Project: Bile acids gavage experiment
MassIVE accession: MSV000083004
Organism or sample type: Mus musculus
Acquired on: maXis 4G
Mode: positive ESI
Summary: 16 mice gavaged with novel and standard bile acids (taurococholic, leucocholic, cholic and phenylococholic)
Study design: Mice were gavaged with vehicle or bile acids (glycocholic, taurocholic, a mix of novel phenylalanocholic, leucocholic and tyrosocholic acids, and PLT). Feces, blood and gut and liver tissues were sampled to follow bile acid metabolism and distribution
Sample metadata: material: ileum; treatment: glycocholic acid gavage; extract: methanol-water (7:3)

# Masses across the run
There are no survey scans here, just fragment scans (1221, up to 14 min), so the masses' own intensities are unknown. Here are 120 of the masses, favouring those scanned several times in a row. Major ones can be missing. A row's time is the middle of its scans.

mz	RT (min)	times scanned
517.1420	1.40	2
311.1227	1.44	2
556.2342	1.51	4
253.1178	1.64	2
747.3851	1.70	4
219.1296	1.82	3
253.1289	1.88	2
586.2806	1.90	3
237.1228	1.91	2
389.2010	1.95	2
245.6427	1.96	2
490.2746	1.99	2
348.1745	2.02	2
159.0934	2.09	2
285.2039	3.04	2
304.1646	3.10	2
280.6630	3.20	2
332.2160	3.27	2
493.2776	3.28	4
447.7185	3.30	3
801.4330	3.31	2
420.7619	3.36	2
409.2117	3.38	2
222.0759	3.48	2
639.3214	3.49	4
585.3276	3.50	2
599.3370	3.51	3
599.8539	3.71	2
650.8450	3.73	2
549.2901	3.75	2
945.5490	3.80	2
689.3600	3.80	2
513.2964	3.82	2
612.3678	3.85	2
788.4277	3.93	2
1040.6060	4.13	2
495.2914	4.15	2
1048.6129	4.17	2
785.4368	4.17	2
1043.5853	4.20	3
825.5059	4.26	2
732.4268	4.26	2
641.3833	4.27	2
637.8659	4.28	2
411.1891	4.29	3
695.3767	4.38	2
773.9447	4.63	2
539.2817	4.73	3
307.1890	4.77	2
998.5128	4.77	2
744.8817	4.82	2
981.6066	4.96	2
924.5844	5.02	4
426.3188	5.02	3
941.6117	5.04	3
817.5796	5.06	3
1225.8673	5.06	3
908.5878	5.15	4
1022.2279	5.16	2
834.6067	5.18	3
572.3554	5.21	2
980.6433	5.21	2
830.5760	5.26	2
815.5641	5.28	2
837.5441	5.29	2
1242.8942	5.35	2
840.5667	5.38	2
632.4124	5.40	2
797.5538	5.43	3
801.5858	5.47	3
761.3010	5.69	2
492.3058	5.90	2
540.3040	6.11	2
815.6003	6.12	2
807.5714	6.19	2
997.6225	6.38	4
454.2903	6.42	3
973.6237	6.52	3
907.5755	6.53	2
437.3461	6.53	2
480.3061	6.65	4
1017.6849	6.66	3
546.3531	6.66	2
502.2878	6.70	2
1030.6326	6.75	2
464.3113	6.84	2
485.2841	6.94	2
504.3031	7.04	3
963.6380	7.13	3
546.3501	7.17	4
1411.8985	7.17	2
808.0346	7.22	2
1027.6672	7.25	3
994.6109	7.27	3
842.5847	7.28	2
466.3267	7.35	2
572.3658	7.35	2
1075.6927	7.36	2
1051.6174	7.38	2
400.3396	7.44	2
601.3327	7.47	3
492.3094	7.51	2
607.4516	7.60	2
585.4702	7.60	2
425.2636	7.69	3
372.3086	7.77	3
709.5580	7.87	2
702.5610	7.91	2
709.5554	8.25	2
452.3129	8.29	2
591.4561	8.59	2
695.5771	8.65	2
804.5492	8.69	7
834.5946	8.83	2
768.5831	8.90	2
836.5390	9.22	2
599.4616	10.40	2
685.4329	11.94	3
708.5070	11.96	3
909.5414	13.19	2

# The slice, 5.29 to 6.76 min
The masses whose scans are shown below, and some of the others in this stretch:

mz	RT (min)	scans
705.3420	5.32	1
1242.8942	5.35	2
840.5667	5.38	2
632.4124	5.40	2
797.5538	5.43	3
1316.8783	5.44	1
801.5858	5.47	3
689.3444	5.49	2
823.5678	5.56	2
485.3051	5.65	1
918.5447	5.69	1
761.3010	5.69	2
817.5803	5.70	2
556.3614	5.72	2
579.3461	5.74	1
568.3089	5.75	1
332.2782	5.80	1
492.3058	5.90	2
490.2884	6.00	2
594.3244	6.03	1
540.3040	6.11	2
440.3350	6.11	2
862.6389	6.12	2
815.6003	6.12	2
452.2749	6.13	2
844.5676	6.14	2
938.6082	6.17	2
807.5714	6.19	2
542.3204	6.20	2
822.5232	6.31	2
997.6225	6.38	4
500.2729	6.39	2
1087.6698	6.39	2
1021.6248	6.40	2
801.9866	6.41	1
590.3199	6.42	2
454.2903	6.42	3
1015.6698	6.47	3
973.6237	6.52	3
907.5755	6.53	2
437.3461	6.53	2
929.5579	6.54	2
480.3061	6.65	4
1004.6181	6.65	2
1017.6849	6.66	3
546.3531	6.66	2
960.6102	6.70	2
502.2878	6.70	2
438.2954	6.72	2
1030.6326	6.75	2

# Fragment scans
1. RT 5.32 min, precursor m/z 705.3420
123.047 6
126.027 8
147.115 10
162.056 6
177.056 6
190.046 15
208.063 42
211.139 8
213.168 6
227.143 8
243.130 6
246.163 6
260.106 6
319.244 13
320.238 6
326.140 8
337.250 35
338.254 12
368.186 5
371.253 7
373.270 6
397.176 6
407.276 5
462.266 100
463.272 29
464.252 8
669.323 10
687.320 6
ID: No annotation.

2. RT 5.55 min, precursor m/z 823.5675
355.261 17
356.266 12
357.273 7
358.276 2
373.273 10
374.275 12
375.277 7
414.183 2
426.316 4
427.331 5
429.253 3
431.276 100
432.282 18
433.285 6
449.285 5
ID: Ion formula probably C48H80NaO9+. Another ion of the same compound would help confirm this. Estimated probability 0.63.
Annotated peaks:
- 355.261: C22H36NaO2+
- 432.282: C33H36+•
- 449.285: C33H37O+

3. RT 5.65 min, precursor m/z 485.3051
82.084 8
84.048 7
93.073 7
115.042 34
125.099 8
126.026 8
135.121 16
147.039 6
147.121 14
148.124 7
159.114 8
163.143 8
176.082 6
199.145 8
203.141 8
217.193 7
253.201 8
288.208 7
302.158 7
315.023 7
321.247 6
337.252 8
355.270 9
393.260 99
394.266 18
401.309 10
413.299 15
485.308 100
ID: Unknown.

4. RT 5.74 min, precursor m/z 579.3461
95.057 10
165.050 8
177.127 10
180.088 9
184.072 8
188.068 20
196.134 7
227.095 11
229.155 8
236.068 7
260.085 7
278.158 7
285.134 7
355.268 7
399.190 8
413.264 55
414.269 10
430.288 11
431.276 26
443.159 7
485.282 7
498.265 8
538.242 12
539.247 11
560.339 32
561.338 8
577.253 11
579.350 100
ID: Ion formula probably C33H49NNaO6+. What was isolated is the M+1 isotope of that ion.

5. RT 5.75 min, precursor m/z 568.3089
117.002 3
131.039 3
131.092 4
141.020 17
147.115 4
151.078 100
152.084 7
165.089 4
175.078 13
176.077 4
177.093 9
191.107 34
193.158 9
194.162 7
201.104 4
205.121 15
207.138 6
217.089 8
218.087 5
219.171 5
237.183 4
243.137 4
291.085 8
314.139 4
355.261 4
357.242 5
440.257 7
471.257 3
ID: Ion formula C29H46NO10+; adduct and structure open. A better scan would help confirm this. Much of the strong signal is not assigned to this ion.

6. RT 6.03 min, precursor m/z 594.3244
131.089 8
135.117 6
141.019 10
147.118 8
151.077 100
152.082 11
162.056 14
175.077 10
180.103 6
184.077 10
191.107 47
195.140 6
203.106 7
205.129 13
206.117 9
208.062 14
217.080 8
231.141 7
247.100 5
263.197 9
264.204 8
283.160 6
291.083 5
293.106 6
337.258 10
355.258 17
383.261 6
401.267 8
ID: Low-mass fragments fit 141.019 C6H5O4+, 135.117 C10H15+.

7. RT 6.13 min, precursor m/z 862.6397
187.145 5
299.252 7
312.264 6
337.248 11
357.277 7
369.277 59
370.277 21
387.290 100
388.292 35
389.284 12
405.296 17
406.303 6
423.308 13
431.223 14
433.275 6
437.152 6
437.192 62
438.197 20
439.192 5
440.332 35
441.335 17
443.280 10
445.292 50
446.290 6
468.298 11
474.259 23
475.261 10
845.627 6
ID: Ion formula probably C50H88NO10+. Another ion of the same compound would help confirm this.

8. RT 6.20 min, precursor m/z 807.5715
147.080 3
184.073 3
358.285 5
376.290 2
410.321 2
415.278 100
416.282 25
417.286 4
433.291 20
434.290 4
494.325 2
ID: Ion formula C48H80NaO8+; adduct and structure open. A better scan would help confirm this.

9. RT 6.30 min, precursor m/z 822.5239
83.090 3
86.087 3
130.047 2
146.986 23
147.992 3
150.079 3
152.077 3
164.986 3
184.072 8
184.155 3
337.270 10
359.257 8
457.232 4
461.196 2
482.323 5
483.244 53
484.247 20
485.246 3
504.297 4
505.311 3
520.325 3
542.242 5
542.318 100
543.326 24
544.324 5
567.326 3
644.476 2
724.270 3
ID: Ion formula probably C45H77NO10P+. This spectrum alone may not be enough to confirm it. Estimated probability 0.66.
Annotated peaks:
- 359.257: C23H35O3+
- 482.323: C23H49NO7P+
- 542.318: C32H47O5P+•
- 543.326: C32H48O5P+

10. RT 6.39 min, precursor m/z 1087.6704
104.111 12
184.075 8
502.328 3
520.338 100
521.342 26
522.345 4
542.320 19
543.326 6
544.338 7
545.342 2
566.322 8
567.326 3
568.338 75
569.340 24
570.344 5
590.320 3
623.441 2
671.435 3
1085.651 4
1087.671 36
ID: Ion formula probably C56H101N2O14P2+. A better scan would help confirm this. Much of the strong signal is not assigned to this ion.

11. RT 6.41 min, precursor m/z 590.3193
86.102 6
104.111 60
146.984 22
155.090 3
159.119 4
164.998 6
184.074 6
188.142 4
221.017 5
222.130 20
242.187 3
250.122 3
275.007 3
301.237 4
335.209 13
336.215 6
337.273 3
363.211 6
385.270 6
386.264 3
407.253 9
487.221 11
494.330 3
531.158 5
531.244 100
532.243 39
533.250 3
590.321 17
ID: Ion formula C30H50NNaO7P+; adduct and structure open. A better scan would help confirm this.

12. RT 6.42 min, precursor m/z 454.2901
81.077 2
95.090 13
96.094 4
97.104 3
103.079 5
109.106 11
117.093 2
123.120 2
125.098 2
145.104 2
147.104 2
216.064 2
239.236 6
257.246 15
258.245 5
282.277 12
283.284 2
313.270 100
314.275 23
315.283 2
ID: Ion formula C21H45NO7P+; adduct and structure open. A better scan would help confirm this.

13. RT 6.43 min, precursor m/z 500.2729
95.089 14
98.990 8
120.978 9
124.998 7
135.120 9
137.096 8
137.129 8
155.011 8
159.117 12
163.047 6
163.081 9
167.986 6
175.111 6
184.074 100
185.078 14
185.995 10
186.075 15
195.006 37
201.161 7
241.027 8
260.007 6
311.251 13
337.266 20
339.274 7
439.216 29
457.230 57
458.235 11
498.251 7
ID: Ion formula probably C23H44NNaO7P+. Estimated probability 0.56. Class: Glycerophospholipids.
Annotated peaks:
- 137.096: C9H13O+
- 159.117: C12H15+
- 175.111: C10H16NaO+
- 185.995: C6H5NO4P+

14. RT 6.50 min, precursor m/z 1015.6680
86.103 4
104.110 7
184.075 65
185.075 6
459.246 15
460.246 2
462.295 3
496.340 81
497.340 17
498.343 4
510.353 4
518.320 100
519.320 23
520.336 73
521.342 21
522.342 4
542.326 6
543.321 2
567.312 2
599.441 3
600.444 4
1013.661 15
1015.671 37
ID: Tentatively the lipid LPC 17:1 (C25H50NO7P, [2M+H]+). Another ion of the same compound would help confirm this. Estimated probability 0.58.
Annotated peaks:
- 184.075: C5H15NO4P+
- 496.340: C24H51NO7P+
- 1015.671: C50H101N2O14P2+ (precursor)

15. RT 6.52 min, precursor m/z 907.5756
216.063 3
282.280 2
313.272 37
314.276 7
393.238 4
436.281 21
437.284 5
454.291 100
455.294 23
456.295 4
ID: Ion formula C42H89N2O14P2+; adduct and structure open. Estimated probability 1.00.
Annotated peaks:
- 393.238: C21H33N2O5+

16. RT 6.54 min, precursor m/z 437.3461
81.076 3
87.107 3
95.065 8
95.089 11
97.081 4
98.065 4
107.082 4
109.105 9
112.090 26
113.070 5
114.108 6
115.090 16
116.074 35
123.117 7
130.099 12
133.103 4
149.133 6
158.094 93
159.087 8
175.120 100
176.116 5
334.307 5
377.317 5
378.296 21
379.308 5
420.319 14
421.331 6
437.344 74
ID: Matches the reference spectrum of FA 18:2 amide of arginine: C24H44N4O3, ion [M+H]+.
Annotated peaks:
- 123.117: C9H15+
- 149.133: C11H17+
- 175.120: C6H15N4O2+
- 334.307: C17H40N3O3+
- 377.317: C23H41N2O2+ loss of CH4N2O
- 379.308: C21H39N4O2+ loss of C3H6O
- 437.344: C24H45N4O3+ (precursor)

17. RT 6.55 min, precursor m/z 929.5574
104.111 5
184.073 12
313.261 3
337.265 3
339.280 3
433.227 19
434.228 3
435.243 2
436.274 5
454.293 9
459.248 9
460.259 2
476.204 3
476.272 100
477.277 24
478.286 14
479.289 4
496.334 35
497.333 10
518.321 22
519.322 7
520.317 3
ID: Ion formula probably C42H88N2NaO14P2+. Estimated probability 0.60.
Annotated peaks:
- 518.321: C24H50NNaO7P+

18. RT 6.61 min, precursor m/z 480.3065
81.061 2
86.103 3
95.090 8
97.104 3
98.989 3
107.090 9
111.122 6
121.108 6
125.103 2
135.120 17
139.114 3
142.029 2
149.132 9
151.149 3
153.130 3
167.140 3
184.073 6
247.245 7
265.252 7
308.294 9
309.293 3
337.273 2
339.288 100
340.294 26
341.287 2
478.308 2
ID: Ion formula C23H47NO7P+; adduct and structure open. A better scan would help confirm this.

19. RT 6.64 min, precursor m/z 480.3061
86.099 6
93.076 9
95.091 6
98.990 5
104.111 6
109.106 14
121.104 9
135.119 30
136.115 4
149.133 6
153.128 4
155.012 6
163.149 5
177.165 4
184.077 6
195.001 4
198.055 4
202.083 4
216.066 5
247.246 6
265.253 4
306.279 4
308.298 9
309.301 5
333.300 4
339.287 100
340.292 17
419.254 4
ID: Ion formula C23H47NO7P+; adduct and structure open.

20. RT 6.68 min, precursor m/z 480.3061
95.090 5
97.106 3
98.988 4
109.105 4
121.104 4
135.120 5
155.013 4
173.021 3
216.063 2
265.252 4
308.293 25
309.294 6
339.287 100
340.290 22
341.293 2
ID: Ion formula C23H47NO7P+; adduct and structure open. A better scan would help confirm this.

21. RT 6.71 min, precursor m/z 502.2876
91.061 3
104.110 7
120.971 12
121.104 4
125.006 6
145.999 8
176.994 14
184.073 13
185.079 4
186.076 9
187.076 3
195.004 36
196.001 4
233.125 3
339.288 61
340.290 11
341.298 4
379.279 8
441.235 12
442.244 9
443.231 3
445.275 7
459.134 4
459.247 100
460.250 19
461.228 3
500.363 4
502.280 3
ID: C23H46NNaO7P+; most likely C23H46NO7P as [M+Na]+. No structure assigned. Estimated probability 0.94. Class: Glycerophospholipids.
Annotated peaks:
- 145.999: C4H5NO3P+
- 186.076: C8H12NO4+
- 339.288: C19H40NaO3+
- 459.247: C21H41NaO7P+ loss of C2H5N

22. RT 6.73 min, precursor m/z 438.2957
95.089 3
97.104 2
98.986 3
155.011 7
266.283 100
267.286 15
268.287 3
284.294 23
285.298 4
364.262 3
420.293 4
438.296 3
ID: [M+H]+ of LPE O-16:1, C21H44NO6P; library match, given at the level the spectrum supports.
Annotated peaks:
- 155.011: C3H8O5P+
- 284.294: C18H38NO+
- 364.262: C18H39NO4P+ loss of C3H6O2
- 438.296: C21H45NO6P+ (precursor)

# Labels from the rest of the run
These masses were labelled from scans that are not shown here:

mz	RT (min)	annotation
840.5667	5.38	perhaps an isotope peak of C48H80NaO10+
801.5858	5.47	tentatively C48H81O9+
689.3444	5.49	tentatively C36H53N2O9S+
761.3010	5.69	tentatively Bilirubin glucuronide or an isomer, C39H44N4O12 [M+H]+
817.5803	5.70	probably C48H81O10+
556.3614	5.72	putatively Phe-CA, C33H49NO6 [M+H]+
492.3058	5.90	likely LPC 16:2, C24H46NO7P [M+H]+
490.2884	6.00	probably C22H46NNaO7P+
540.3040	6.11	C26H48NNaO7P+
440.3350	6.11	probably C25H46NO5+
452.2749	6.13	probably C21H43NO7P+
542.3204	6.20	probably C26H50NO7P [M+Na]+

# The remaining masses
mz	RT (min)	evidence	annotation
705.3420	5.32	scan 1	not assigned
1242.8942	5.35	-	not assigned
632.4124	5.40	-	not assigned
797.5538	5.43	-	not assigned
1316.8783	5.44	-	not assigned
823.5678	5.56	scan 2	tentatively C48H80NaO9+
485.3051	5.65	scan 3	not assigned
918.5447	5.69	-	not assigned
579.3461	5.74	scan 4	perhaps an isotope peak of C33H49NNaO6+
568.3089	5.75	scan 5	probably C29H46NO10+ (the spectrum may be mixed)
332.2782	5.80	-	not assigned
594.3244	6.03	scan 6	not assigned
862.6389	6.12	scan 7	tentatively C50H88NO10+
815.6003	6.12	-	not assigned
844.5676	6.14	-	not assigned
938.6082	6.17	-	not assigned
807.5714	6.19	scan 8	probably C48H80NaO8+
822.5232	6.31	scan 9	tentatively C45H77NO10P+
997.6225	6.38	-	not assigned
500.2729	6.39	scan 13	tentatively C23H44NNaO7P+
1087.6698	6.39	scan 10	tentatively C56H101N2O14P2+ (the spectrum may be mixed)
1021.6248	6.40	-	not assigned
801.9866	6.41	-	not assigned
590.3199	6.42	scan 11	probably C30H50NNaO7P+
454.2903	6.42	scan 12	probably C21H45NO7P+
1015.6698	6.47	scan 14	tentatively LPC 17:1, C25H50NO7P [2M+H]+
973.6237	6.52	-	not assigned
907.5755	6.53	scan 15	C42H89N2O14P2+
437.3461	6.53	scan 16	putatively FA 18:2 amide of arginine, C24H44N4O3 [M+H]+
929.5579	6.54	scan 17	tentatively C42H88N2NaO14P2+
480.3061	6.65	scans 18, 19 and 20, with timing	probably [M+H]+ of the molecule that gives 502.2878 (C23H46NO7P)
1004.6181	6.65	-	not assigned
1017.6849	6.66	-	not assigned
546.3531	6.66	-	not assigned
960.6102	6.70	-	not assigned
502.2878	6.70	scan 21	probably C23H46NO7P [M+Na]+
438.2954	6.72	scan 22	putatively LPE O-16:1, C21H44NO6P [M+H]+
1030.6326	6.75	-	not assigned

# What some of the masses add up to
- At 6.70 min, 2 masses probably come from one molecule, C23H46NO7P: 502.2878 [M+Na]+ and 480.3061 [M+H]+.